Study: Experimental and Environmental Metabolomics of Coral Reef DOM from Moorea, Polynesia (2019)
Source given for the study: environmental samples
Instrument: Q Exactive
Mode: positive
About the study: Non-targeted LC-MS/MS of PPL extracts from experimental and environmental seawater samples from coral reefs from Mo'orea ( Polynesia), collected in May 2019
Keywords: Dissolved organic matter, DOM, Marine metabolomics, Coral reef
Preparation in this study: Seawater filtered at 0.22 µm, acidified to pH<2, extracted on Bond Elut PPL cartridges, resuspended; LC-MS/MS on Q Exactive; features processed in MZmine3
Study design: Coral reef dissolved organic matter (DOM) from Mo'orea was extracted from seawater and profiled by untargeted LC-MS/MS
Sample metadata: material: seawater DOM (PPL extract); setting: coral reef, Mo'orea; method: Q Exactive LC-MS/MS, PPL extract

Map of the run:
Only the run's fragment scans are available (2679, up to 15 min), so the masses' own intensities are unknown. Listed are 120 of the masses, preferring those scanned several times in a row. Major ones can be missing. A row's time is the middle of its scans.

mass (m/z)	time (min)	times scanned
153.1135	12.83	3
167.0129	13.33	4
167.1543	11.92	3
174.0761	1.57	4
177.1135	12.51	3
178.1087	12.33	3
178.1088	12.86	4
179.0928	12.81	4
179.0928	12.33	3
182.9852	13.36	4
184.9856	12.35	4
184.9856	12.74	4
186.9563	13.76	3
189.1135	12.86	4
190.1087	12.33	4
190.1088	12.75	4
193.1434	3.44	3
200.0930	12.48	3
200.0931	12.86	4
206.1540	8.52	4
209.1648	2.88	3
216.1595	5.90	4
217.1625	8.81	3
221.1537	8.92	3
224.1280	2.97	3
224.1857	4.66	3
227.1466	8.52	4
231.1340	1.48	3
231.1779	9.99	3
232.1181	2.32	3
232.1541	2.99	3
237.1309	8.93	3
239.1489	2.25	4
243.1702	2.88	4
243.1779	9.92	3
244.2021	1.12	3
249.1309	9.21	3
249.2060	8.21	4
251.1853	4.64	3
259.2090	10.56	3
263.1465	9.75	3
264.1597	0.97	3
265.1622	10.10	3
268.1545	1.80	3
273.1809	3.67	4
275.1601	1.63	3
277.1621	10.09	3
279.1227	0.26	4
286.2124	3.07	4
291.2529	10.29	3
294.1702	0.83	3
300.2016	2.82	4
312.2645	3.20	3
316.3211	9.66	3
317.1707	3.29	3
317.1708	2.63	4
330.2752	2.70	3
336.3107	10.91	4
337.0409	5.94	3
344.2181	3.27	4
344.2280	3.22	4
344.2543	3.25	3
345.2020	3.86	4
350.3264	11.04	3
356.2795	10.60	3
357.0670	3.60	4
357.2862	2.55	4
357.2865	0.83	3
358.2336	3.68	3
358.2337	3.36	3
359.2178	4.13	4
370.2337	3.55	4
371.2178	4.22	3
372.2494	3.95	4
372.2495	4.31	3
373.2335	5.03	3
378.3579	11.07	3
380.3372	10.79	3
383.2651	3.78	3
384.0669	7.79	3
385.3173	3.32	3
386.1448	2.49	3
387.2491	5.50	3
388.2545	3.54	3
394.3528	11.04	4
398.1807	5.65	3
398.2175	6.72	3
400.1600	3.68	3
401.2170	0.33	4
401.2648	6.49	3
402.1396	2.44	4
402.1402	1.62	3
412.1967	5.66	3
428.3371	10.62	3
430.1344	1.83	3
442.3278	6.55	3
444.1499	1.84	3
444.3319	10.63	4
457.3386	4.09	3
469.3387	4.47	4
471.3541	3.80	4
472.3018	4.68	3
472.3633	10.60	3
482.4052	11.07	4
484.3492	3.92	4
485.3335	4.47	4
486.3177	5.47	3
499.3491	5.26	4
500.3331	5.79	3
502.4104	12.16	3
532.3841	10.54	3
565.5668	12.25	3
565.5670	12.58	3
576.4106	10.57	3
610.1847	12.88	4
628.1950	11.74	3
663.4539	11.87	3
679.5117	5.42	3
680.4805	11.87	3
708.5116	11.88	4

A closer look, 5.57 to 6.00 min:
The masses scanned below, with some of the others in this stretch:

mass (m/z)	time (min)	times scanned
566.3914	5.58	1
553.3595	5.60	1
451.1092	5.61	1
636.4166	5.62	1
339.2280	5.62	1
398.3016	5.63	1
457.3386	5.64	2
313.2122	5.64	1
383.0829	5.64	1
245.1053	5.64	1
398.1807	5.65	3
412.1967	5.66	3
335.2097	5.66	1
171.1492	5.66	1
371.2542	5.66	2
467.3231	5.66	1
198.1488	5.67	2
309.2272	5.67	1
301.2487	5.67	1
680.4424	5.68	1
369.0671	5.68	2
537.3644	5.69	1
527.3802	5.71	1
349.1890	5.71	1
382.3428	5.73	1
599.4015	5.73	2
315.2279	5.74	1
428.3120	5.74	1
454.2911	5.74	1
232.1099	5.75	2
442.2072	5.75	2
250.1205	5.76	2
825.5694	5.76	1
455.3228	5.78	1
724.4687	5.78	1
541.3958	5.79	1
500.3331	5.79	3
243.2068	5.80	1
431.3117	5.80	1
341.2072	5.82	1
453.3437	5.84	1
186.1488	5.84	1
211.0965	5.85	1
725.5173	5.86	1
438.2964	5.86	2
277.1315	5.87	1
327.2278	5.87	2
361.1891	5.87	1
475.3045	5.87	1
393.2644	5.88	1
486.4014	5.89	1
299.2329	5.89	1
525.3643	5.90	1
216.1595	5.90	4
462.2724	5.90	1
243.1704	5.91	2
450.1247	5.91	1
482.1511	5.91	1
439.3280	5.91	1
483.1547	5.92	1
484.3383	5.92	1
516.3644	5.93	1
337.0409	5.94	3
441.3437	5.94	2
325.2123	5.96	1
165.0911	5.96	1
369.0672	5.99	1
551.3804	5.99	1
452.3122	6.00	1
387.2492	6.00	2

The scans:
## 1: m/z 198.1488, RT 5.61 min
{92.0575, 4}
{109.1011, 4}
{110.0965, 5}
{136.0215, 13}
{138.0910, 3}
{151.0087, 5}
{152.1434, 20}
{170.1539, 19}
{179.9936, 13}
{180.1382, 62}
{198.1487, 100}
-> Ion formula C11H20NO2+; adduct and structure open. Confidence 1.00.
Fragment ions: m/z 109.1011 C8H13+ loss of C3H7NO2; m/z 110.0965 C7H12N+ loss of C4H8O2; m/z 138.0910 C8H12NO+ loss of C3H8O; m/z 152.1434 C10H18N+ loss of CH2O2; m/z 170.1539 C10H20NO+ loss of CO; m/z 180.1382 C11H18NO+ loss of H2O; m/z 198.1487 precursor

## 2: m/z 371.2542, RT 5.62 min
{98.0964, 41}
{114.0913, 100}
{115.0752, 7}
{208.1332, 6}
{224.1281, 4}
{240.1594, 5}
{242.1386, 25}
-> Likely formula C19H34N2O5 ([M+H]+, ion C19H35N2O5+). Confidence 0.76.
Fragment ions: m/z 98.0964 C6H12N+; m/z 114.0913 C6H12NO+; m/z 115.0752 C6H11O2+; m/z 208.1332 C12H18NO2+; m/z 224.1281 C12H18NO3+; m/z 240.1594 C13H22NO3+; m/z 242.1386 C12H20NO4+

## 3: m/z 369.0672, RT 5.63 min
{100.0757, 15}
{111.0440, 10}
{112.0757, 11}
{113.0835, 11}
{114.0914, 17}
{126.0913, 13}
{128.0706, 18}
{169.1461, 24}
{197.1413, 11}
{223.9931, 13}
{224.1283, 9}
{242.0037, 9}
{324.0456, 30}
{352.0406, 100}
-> Precursor loses NH3 to 352.0406, CH3NO to 324.0456. Ranked ion formulas (unconfirmed): C16H18ClN2O4S+ 0.61; C17H18KN2O3S+ 0.11. Top candidate: [M+H]+ of C16H17ClN2O4S. Assuming C16H18ClN2O4S+: fragment formulas: 352.0406 C16H15ClNO4S+, 324.0456 C15H15ClNO3S+, 242.0037 C10H9ClNO2S+, 223.9931 C10H7ClNOS+, 128.0706 C6H10NO2+, 126.0913 C7H12NO+, 114.0914 C6H12NO+, 112.0757 C6H10NO+, 111.0440 C6H7O2+, 100.0757 C5H10NO+.

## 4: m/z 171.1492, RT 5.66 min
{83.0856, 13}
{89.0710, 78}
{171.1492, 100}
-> Likely formula C9H18N2O ([M+H]+, ion C9H19N2O+). Confidence 0.94.
Fragment ions: m/z 83.0856 C6H11+ loss of C3H8N2O; m/z 89.0710 C3H9N2O+ loss of C6H10; m/z 171.1492 precursor
Possible structures for C9H18N2O [M+H]+ (probability): 2-amino-N-cyclohexylpropanamide, CC(N)C(=O)NC1CCCCC1 (0.08); 2-(methylamino)-N-(1-methylcyclopentyl)acetamide, CNCC(=O)NC1(C)CCCC1 (0.04); 1-Cyclohexyl-3-ethylurea, CCNC(=O)NC1CCCCC1 (0.04); not listed (0.84)

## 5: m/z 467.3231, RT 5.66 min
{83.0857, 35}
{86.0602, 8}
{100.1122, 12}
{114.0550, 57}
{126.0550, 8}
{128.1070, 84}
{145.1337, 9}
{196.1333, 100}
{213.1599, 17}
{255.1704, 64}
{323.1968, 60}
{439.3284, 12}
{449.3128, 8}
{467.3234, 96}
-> Likely formula C24H42N4O5 ([M+H]+, ion C24H43N4O5+). Confidence 0.87.
Fragment ions: m/z 83.0857 C6H11+; m/z 86.0602 C4H8NO+; m/z 100.1122 C6H14N+; m/z 114.0550 C5H8NO2+; m/z 126.0550 C6H8NO2+; m/z 128.1070 C7H14NO+; m/z 145.1337 C7H17N2O+; m/z 196.1333 C11H18NO2+; m/z 213.1599 C11H21N2O2+; m/z 255.1704 C13H23N2O3+; m/z 323.1968 C17H27N2O4+; m/z 439.3284 C23H43N4O4+ loss of CO; m/z 449.3128 C24H41N4O4+ loss of H2O; m/z 467.3234 precursor

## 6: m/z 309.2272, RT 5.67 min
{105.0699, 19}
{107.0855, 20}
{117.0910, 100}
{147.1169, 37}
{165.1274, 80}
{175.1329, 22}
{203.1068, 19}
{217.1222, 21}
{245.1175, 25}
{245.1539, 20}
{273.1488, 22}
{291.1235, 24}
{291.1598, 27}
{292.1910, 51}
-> Likely formula C15H32O6 ([M+H]+, ion C15H33O6+). Confidence 0.98. Class: Organooxygen compounds.
Fragment ions: m/z 105.0699 C8H9+; m/z 107.0855 C8H11+; m/z 117.0910 C6H13O2+; m/z 147.1169 C11H15+; m/z 165.1274 C11H17O+; m/z 175.1329 C9H19O3+

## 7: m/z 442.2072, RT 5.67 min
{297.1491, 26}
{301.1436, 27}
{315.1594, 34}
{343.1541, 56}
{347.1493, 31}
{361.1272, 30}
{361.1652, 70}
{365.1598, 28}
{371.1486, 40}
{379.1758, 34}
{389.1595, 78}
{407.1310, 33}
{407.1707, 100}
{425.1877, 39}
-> Ion formula C21H32NO9+; adduct and structure open. Confidence 1.00.
Fragment ions: m/z 297.1491 C19H21O3+; m/z 301.1436 C18H21O4+; m/z 315.1594 C19H23O4+; m/z 343.1541 C20H23O5+; m/z 347.1493 C19H23O6+; m/z 361.1652 C20H25O6+; m/z 365.1598 C19H25O7+ loss of C2H7NO2; m/z 371.1486 C21H23O6+; m/z 379.1758 C20H27O7+ loss of CH5NO2; m/z 389.1595 C21H25O7+ loss of 2 H2O + NH3; m/z 407.1707 C21H27O8+ loss of H2O + NH3

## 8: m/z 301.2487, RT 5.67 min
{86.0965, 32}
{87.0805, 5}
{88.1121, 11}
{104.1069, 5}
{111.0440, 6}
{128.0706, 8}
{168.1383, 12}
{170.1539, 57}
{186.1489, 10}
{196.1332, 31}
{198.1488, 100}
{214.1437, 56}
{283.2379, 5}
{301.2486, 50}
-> Likely formula C16H32N2O3 ([M+H]+, ion C16H33N2O3+). Confidence 0.99.
Fragment ions: m/z 86.0965 C5H12N+; m/z 87.0805 C5H11O+; m/z 88.1121 C5H14N+; m/z 104.1069 C5H14NO+; m/z 111.0440 C6H7O2+; m/z 128.0706 C6H10NO2+; m/z 168.1383 C10H18NO+; m/z 170.1539 C10H20NO+; m/z 186.1489 C10H20NO2+; m/z 198.1488 C11H20NO2+; m/z 214.1437 C11H20NO3+ loss of C5H13N; m/z 283.2379 C16H31N2O2+ loss of H2O; m/z 301.2486 precursor
Possible structures for C16H32N2O3 [M+H]+ (probability): CCCCCNC(=O)CCCCC(=O)NCCCCCO (in silico) (0.18); not listed (0.82)

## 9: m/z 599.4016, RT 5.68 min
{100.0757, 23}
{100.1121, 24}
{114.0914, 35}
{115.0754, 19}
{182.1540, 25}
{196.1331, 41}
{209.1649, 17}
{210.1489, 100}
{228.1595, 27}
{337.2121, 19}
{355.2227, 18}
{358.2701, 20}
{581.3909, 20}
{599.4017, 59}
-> Tentatively O=C(O)CCCCCNC(=O)CCCCCNC(=O)CCCCCNC(=O)CCCCCNC(=O)CCCCC(=O)O or a related isomer (C30H54N4O8, [M+H]+). Confidence 0.52.
Fragment ions: m/z 100.0757 C5H10NO+; m/z 100.1121 C6H14N+; m/z 114.0914 C6H12NO+; m/z 115.0754 C6H11O2+; m/z 182.1540 C11H20NO+; m/z 196.1331 C11H18NO2+; m/z 209.1649 C12H21N2O+; m/z 210.1489 C12H20NO2+; m/z 228.1595 C12H22NO3+; m/z 337.2121 C18H29N2O4+; m/z 355.2227 C18H31N2O5+; m/z 358.2701 C18H36N3O4+; m/z 581.3909 C30H53N4O7+ loss of H2O; m/z 599.4017 precursor
Possible structures for C30H54N4O8 [M+H]+ (probability): O=C(O)CCCCCNC(=O)CCCCCNC(=O)CCCCCNC(=O)CCCCCNC(=O)CCCCC(=O)O (0.12); not listed (0.88)

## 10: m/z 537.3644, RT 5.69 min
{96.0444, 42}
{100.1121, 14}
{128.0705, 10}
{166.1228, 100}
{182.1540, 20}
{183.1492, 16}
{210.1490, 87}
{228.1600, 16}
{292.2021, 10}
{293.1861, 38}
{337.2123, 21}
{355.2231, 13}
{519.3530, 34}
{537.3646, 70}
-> Likely formula C28H48N4O6 ([M+H]+, ion C28H49N4O6+). Confidence 0.84.
Fragment ions: m/z 96.0444 C5H6NO+; m/z 100.1121 C6H14N+; m/z 128.0705 C6H10NO2+; m/z 166.1228 C10H16NO+; m/z 182.1540 C11H20NO+; m/z 183.1492 C10H19N2O+; m/z 210.1490 C12H20NO2+; m/z 228.1600 C12H22NO3+; m/z 292.2021 C16H26N3O2+; m/z 293.1861 C16H25N2O3+; m/z 337.2123 C18H29N2O4+; m/z 355.2231 C18H31N2O5+; m/z 519.3530 C28H47N4O5+ loss of H2O; m/z 537.3646 precursor

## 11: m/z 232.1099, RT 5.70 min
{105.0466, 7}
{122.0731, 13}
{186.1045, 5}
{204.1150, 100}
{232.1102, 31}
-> Ion formula C11H19ClNO2+; adduct and structure open. Confidence 0.91.
Fragment ions: m/z 105.0466 C5H10Cl+; m/z 122.0731 C5H13ClN+; m/z 186.1045 C10H17ClN+ loss of CH2O2; m/z 204.1150 C10H19ClNO+ loss of CO; m/z 232.1102 precursor

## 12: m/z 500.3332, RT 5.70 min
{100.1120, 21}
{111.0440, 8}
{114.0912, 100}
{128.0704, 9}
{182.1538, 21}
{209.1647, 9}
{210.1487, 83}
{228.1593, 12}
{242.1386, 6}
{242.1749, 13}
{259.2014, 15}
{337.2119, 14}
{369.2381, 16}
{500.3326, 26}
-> Likely formula C25H45N3O7 ([M+H]+, ion C25H46N3O7+). Confidence 0.99.
Fragment ions: m/z 100.1120 C6H14N+; m/z 111.0440 C6H7O2+; m/z 114.0912 C6H12NO+; m/z 128.0704 C6H10NO2+; m/z 182.1538 C11H20NO+; m/z 209.1647 C12H21N2O+; m/z 210.1487 C12H20NO2+; m/z 228.1593 C12H22NO3+; m/z 242.1386 C12H20NO4+; m/z 242.1749 C13H24NO3+; m/z 259.2014 C13H27N2O3+; m/z 337.2119 C18H29N2O4+; m/z 369.2381 C19H33N2O5+; m/z 500.3326 precursor

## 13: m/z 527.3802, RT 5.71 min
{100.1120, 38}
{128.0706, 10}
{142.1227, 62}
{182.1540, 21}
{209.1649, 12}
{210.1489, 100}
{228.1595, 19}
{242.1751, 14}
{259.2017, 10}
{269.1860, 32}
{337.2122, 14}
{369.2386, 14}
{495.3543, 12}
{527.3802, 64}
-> Likely formula C27H50N4O6 ([M+H]+, ion C27H51N4O6+). Confidence 0.99.
Fragment ions: m/z 100.1120 C6H14N+; m/z 128.0706 C6H10NO2+; m/z 142.1227 C8H16NO+; m/z 182.1540 C11H20NO+; m/z 209.1649 C12H21N2O+; m/z 210.1489 C12H20NO2+; m/z 228.1595 C12H22NO3+; m/z 242.1751 C13H24NO3+; m/z 259.2017 C13H27N2O3+; m/z 269.1860 C14H25N2O3+; m/z 337.2122 C18H29N2O4+; m/z 369.2386 C19H33N2O5+; m/z 495.3543 C26H47N4O5+ loss of CH4O; m/z 527.3802 precursor
Possible structures for C27H50N4O6 [M+H]+ (probability): COC(=O)CCCCC(=O)NCCCCCCNC(=O)CCCCC(=O)NCCCCCCNC(C)=O (in silico) (0.13); not listed (0.87)

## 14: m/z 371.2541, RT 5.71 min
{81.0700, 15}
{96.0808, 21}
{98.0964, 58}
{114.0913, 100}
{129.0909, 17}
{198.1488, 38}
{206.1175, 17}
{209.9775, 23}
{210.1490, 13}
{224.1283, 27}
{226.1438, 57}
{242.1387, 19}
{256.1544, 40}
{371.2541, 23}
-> Likely formula C19H34N2O5 ([M+H]+, ion C19H35N2O5+). Confidence 0.94.
Fragment ions: m/z 81.0700 C6H9+; m/z 96.0808 C6H10N+; m/z 98.0964 C6H12N+; m/z 114.0913 C6H12NO+; m/z 129.0909 C7H13O2+; m/z 198.1488 C11H20NO2+; m/z 210.1490 C12H20NO2+; m/z 224.1283 C12H18NO3+; m/z 226.1438 C12H20NO3+; m/z 242.1387 C12H20NO4+; m/z 256.1544 C13H22NO4+; m/z 371.2541 precursor

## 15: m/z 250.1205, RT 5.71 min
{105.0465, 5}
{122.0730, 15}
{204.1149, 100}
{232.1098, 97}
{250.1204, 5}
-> Likely formula C11H20ClNO3 ([M+H]+, ion C11H21ClNO3+). Confidence 0.97.
Fragment ions: m/z 105.0465 C5H10Cl+; m/z 122.0730 C5H13ClN+; m/z 204.1149 C10H19ClNO+ loss of CH2O2; m/z 232.1098 C11H19ClNO2+ loss of H2O; m/z 250.1204 precursor
Possible structures for C11H20ClNO3 [M+H]+ (probability): O=C(O)CCCCC(=O)NCCCCCCl (in silico) (0.21); not listed (0.79)

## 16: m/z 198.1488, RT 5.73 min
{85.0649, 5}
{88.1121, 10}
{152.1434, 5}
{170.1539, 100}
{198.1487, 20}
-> Ion formula C11H20NO2+; adduct and structure open. Confidence 1.00.
Fragment ions: m/z 85.0649 C5H9O+; m/z 88.1121 C5H14N+; m/z 152.1434 C10H18N+ loss of CH2O2; m/z 170.1539 C10H20NO+ loss of CO; m/z 198.1487 precursor

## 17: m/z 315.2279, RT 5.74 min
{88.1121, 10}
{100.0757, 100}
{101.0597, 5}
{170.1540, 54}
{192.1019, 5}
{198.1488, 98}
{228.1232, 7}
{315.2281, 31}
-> Likely formula C16H30N2O4 ([M+H]+, ion C16H31N2O4+). Confidence 0.98.
Fragment ions: m/z 88.1121 C5H14N+; m/z 100.0757 C5H10NO+; m/z 101.0597 C5H9O2+; m/z 170.1540 C10H20NO+; m/z 198.1488 C11H20NO2+; m/z 228.1232 C11H18NO4+ loss of C5H13N; m/z 315.2281 precursor
Possible structures for C16H30N2O4 [M+H]+ (probability): CCCCCNC(=O)CCCCC(=O)NCCCCC(=O)O (in silico) (0.11); not listed (0.89)

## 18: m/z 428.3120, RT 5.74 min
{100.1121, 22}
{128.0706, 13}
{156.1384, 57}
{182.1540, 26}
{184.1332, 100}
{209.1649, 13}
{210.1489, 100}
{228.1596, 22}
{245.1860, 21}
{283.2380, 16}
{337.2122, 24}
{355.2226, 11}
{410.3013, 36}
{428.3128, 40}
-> Likely formula C22H41N3O5 ([M+H]+, ion C22H42N3O5+). Confidence 0.89.
Fragment ions: m/z 100.1121 C6H14N+; m/z 128.0706 C6H10NO2+; m/z 156.1384 C9H18NO+; m/z 182.1540 C11H20NO+; m/z 184.1332 C10H18NO2+; m/z 209.1649 C12H21N2O+; m/z 210.1489 C12H20NO2+; m/z 228.1596 C12H22NO3+; m/z 245.1860 C12H25N2O3+; m/z 283.2380 C16H31N2O2+; m/z 355.2226 C18H31N2O5+ loss of C4H11N; m/z 410.3013 C22H40N3O4+ loss of H2O; m/z 428.3128 precursor

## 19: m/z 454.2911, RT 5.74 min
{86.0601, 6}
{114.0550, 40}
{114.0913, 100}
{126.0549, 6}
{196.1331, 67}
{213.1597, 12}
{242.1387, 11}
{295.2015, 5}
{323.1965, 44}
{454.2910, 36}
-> Formula C23H39N3O6 ([M+H]+), rings plus double bonds: 6. No structure assigned.
Fragment ions: m/z 86.0601 C4H8NO+; m/z 114.0550 C5H8NO2+; m/z 114.0913 C6H12NO+; m/z 126.0549 C6H8NO2+; m/z 196.1331 C11H18NO2+; m/z 213.1597 C11H21N2O2+; m/z 242.1387 C12H20NO4+; m/z 295.2015 C16H27N2O3+; m/z 323.1965 C17H27N2O4+; m/z 454.2910 precursor

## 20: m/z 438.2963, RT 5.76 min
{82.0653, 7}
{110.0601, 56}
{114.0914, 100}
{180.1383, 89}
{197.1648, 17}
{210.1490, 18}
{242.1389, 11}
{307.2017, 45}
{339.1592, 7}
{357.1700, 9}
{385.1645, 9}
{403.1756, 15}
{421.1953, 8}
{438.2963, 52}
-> Ion formula C23H40N3O5+; adduct and structure open. Confidence 0.98.
Fragment ions: m/z 82.0653 C5H8N+; m/z 110.0601 C6H8NO+; m/z 114.0914 C6H12NO+; m/z 180.1383 C11H18NO+; m/z 197.1648 C11H21N2O+; m/z 210.1490 C12H20NO2+; m/z 242.1389 C12H20NO4+; m/z 307.2017 C17H27N2O3+; m/z 438.2963 precursor

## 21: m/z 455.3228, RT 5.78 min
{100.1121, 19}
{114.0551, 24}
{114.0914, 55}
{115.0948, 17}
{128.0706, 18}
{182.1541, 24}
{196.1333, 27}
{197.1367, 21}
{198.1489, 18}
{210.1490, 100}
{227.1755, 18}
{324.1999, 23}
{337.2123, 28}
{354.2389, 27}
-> Likely formula C23H42N4O5 ([M+H]+, ion C23H43N4O5+). Confidence 0.82.
Fragment ions: m/z 100.1121 C6H14N+; m/z 114.0551 C5H8NO2+; m/z 114.0914 C6H12NO+; m/z 128.0706 C6H10NO2+; m/z 182.1541 C11H20NO+; m/z 196.1333 C11H18NO2+; m/z 198.1489 C11H20NO2+; m/z 210.1490 C12H20NO2+; m/z 227.1755 C12H23N2O2+; m/z 337.2123 C18H29N2O4+; m/z 354.2389 C18H32N3O4+

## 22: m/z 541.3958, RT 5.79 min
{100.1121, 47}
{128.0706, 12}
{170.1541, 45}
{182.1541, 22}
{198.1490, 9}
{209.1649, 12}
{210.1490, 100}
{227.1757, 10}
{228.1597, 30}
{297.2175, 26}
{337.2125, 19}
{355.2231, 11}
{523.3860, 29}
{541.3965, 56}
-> Best ion formula, uncertain: C28H53N4O6+. Confidence 0.54.
Fragment ions: m/z 100.1121 C6H14N+; m/z 128.0706 C6H10NO2+; m/z 170.1541 C10H20NO+; m/z 182.1541 C11H20NO+; m/z 198.1490 C11H20NO2+; m/z 209.1649 C12H21N2O+; m/z 210.1490 C12H20NO2+; m/z 227.1757 C12H23N2O2+; m/z 228.1597 C12H22NO3+; m/z 297.2175 C16H29N2O3+; m/z 337.2125 C18H29N2O4+; m/z 355.2231 C18H31N2O5+; m/z 523.3860 C28H51N4O5+ loss of H2O; m/z 541.3965 precursor

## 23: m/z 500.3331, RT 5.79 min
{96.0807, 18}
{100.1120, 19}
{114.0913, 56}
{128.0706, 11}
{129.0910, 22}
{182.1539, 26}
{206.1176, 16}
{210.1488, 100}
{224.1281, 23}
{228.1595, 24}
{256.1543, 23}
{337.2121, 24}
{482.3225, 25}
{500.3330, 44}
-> Likely formula C25H45N3O7 ([M+H]+, ion C25H46N3O7+). Confidence 0.98.
Fragment ions: m/z 96.0807 C6H10N+; m/z 100.1120 C6H14N+; m/z 114.0913 C6H12NO+; m/z 128.0706 C6H10NO2+; m/z 129.0910 C7H13O2+; m/z 182.1539 C11H20NO+; m/z 206.1176 C12H16NO2+; m/z 210.1488 C12H20NO2+; m/z 224.1281 C12H18NO3+; m/z 228.1595 C12H22NO3+; m/z 256.1543 C13H22NO4+; m/z 337.2121 C18H29N2O4+; m/z 482.3225 C25H44N3O6+ loss of H2O; m/z 500.3330 precursor

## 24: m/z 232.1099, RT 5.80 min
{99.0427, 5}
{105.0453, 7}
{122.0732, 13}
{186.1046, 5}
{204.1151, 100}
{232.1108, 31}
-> Appears at about the same time as scan 15, and the two masses fit one molecule, C11H20ClNO3, as [M+H]+ there and [M+H-H2O]+ here. So this ion is probably C11H19ClNO2+.
Fragment ions: m/z 122.0732 C5H13ClN+; m/z 186.1046 C10H17ClN+ loss of CH2O2; m/z 204.1151 C10H19ClNO+ loss of CO; m/z 232.1108 precursor

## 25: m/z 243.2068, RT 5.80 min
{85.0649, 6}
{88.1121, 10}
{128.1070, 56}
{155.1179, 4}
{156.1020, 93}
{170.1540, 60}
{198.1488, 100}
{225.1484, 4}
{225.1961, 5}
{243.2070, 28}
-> Likely formula C13H26N2O2 ([M+H]+, ion C13H27N2O2+). Confidence 0.98.
Fragment ions: m/z 85.0649 C5H9O+; m/z 88.1121 C5H14N+; m/z 128.1070 C7H14NO+; m/z 155.1179 C8H15N2O+ loss of C5H12O; m/z 156.1020 C8H14NO2+ loss of C5H13N; m/z 170.1540 C10H20NO+ loss of C3H7NO; m/z 198.1488 C11H20NO2+ loss of C2H7N; m/z 225.1961 C13H25N2O+ loss of H2O; m/z 243.2070 precursor

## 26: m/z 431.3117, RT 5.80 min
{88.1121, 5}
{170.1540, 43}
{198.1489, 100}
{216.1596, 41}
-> Best ion formula, uncertain: C22H43N2O6+. Confidence 0.75.
Fragment ions: m/z 88.1121 C5H14N+; m/z 170.1540 C10H20NO+; m/z 198.1489 C11H20NO2+; m/z 216.1596 C11H22NO3+

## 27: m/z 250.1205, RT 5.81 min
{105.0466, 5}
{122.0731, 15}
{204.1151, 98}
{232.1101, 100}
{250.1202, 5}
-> Likely formula C11H20ClNO3 ([M+H]+, ion C11H21ClNO3+). Confidence 0.97.
Fragment ions: m/z 105.0466 C5H10Cl+; m/z 122.0731 C5H13ClN+; m/z 204.1151 C10H19ClNO+ loss of CH2O2; m/z 232.1101 C11H19ClNO2+ loss of H2O; m/z 250.1202 precursor
Possible structures for C11H20ClNO3 [M+H]+ (probability): O=C(O)CCCCC(=O)NCCCCCCl (in silico) (0.21); not listed (0.79)

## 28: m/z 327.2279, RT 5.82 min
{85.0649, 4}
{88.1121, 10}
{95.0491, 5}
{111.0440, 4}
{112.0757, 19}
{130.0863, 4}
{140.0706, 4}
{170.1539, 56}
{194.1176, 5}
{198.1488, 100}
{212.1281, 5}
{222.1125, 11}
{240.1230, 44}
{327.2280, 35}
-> Ion formula C17H31N2O4+; adduct and structure open. Confidence 0.99.
Fragment ions: m/z 85.0649 C5H9O+; m/z 88.1121 C5H14N+; m/z 95.0491 C6H7O+; m/z 111.0440 C6H7O2+; m/z 112.0757 C6H10NO+; m/z 130.0863 C6H12NO2+; m/z 140.0706 C7H10NO2+; m/z 170.1539 C10H20NO+; m/z 194.1176 C11H16NO2+; m/z 198.1488 C11H20NO2+; m/z 212.1281 C11H18NO3+; m/z 240.1230 C12H18NO4+ loss of C5H13N; m/z 327.2280 precursor

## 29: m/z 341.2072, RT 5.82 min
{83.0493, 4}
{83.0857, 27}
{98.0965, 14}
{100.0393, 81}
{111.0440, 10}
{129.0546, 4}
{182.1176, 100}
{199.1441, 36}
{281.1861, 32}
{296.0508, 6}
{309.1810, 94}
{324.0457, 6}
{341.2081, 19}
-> Ion formula C17H29N2O5+; adduct and structure open. Confidence 0.97.
Fragment ions: m/z 83.0493 C5H7O+; m/z 83.0857 C6H11+; m/z 98.0965 C6H12N+; m/z 100.0393 C4H6NO2+; m/z 111.0440 C6H7O2+; m/z 129.0546 C6H9O3+; m/z 182.1176 C10H16NO2+; m/z 199.1441 C10H19N2O2+; m/z 281.1861 C15H25N2O3+ loss of C2H4O2; m/z 309.1810 C16H25N2O4+ loss of CH4O; m/z 341.2081 precursor

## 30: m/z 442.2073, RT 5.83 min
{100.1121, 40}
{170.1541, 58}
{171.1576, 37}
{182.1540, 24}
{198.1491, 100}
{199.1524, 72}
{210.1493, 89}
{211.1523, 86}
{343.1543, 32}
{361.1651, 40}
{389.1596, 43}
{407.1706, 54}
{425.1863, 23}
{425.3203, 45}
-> Ion formula C21H32NO9+; adduct and structure open. A better scan would help confirm this. Confidence 0.97.
Fragment ions: m/z 170.1541 C10H20NO+; m/z 182.1540 C11H20NO+; m/z 198.1491 C11H20NO2+; m/z 210.1493 C12H20NO2+; m/z 343.1543 C20H23O5+; m/z 361.1651 C20H25O6+; m/z 389.1596 C21H25O7+ loss of 2 H2O + NH3; m/z 407.1706 C21H27O8+ loss of H2O + NH3

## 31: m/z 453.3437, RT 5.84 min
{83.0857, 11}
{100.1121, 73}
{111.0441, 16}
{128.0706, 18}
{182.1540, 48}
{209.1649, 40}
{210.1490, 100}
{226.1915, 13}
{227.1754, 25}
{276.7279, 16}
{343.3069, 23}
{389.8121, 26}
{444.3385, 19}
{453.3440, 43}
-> Ion formula C24H45N4O4+; adduct and structure open. Confidence 1.00.
Fragment ions: m/z 83.0857 C6H11+; m/z 100.1121 C6H14N+; m/z 111.0441 C6H7O2+; m/z 128.0706 C6H10NO2+; m/z 182.1540 C11H20NO+; m/z 209.1649 C12H21N2O+; m/z 210.1490 C12H20NO2+; m/z 226.1915 C12H24N3O+; m/z 227.1754 C12H23N2O2+; m/z 343.3069 C18H39N4O2+; m/z 453.3440 precursor

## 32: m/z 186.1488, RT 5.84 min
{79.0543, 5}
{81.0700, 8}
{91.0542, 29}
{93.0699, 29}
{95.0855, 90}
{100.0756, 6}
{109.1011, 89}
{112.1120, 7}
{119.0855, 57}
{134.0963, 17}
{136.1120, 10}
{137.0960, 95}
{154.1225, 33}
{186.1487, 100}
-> Level 3: related to the [M+H]+ ion of gabapentin, NCC1(CC(=O)O)CCCCC1, with +CH2 (+14.0157 Da). 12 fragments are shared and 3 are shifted. So [M+H]+ of C10H19NO2. Treat the relationship as a lead only.
Fragment ions: m/z 79.0543 C6H7+; m/z 81.0700 C6H9+; m/z 91.0542 C7H7+; m/z 93.0699 C7H9+; m/z 95.0855 C7H11+ loss of C3H9NO2; m/z 109.1011 C8H13+ loss of C2H7NO2; m/z 112.1120 C7H14N+ loss of C3H6O2; m/z 119.0855 C9H11+; m/z 136.1120 C9H14N+; m/z 137.0960 C9H13O+; m/z 154.1225 C9H16NO+ loss of CH4O; m/z 186.1487 precursor

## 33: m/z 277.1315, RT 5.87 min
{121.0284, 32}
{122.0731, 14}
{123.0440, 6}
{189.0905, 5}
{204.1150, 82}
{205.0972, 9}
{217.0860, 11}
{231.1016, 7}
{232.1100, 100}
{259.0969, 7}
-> Likely calcium adduct ion: CaC9H23N3O4+. Confidence 0.53.

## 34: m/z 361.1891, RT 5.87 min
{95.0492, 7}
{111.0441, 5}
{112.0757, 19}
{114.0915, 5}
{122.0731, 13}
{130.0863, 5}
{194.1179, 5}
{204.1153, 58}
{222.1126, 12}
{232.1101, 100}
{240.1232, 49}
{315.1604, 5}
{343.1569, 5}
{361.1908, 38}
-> Low-mass fragments fit 112.0757 C6H10NO+, 111.0441 C6H7O2+, 95.0492 C6H7O+.

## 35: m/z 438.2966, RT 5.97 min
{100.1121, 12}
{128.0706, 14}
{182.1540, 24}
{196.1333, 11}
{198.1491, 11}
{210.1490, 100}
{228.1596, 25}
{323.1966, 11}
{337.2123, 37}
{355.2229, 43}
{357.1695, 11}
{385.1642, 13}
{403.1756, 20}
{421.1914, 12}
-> Ion formula C23H40N3O5+; adduct and structure open. Confidence 0.95.
Fragment ions: m/z 100.1121 C6H14N+; m/z 128.0706 C6H10NO2+; m/z 182.1540 C11H20NO+; m/z 196.1333 C11H18NO2+; m/z 198.1491 C11H20NO2+; m/z 210.1490 C12H20NO2+; m/z 228.1596 C12H22NO3+; m/z 323.1966 C17H27N2O4+; m/z 337.2123 C18H29N2O4+; m/z 355.2229 C18H31N2O5+ loss of C5H9N

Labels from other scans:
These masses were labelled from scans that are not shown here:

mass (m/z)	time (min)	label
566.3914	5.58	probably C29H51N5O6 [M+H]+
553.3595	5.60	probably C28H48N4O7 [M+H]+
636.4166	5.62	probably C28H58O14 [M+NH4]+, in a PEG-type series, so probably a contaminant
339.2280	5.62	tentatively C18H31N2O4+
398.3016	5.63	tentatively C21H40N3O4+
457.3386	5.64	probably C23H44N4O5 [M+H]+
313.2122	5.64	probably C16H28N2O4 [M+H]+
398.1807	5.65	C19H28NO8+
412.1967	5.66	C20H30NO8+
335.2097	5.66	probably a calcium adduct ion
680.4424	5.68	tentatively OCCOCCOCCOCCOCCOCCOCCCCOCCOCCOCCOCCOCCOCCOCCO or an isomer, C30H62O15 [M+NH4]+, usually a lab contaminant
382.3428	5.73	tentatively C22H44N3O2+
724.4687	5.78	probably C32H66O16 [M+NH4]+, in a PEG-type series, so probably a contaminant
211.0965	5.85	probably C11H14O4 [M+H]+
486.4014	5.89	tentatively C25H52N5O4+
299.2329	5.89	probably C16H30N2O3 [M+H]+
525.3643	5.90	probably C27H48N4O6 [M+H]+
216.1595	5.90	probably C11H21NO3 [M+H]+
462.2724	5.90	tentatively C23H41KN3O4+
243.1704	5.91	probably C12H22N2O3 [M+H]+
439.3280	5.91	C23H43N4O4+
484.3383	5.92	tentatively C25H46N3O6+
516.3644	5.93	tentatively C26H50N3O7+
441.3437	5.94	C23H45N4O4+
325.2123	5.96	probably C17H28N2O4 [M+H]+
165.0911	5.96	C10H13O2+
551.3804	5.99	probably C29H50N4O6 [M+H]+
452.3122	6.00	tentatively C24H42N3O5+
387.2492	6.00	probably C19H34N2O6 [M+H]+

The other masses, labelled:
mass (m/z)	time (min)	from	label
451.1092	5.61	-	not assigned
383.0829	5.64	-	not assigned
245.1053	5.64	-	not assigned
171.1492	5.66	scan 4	probably C9H18N2O [M+H]+
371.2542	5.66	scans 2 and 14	probably C19H34N2O5 [M+H]+
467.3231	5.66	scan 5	probably C24H42N4O5 [M+H]+
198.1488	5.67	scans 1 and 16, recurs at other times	C11H20NO2+ (perhaps background, or a peak's tail)
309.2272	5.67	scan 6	probably C15H32O6 [M+H]+
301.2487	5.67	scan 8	probably C16H32N2O3 [M+H]+
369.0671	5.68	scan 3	not assigned
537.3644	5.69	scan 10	probably C28H48N4O6 [M+H]+
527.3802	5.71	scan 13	probably C27H50N4O6 [M+H]+
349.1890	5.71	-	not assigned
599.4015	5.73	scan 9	tentatively O=C(O)CCCCCNC(=O)CCCCCNC(=O)CCCCCNC(=O)CCCCCNC(=O)CCCCC(=O)O or an isomer, C30H54N4O8 [M+H]+, usually a lab contaminant
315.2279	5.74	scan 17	probably C16H30N2O4 [M+H]+
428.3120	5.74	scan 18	probably C22H41N3O5 [M+H]+
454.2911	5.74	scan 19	probably C23H39N3O6 [M+H]+
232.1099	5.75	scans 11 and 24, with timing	probably [M+H-H2O]+ of the molecule that gives 250.1205 (C11H20ClNO3)
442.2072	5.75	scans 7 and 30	C21H32NO9+
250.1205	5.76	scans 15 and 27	probably C11H20ClNO3 [M+H]+
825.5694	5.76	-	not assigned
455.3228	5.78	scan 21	probably C23H42N4O5 [M+H]+
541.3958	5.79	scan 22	tentatively C28H53N4O6+
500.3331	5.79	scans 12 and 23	probably C25H45N3O7 [M+H]+
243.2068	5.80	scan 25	probably C13H26N2O2 [M+H]+
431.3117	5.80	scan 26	tentatively C22H43N2O6+
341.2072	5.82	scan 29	C17H29N2O5+
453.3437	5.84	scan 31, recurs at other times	C24H45N4O4+ (perhaps background, or a peak's tail)
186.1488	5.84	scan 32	probably C10H19NO2 [M+H]+
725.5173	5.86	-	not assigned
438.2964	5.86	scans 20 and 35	C23H40N3O5+
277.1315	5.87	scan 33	probably a calcium adduct ion
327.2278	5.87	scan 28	C17H31N2O4+
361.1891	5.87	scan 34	not assigned
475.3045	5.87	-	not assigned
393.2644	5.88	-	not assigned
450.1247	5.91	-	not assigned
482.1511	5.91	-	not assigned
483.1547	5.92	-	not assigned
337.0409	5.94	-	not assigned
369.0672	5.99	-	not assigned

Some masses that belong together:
- At 5.76 min, 2 masses probably come from one molecule, C11H20ClNO3: 250.1205 [M+H]+ and 232.1099 [M+H-H2O]+.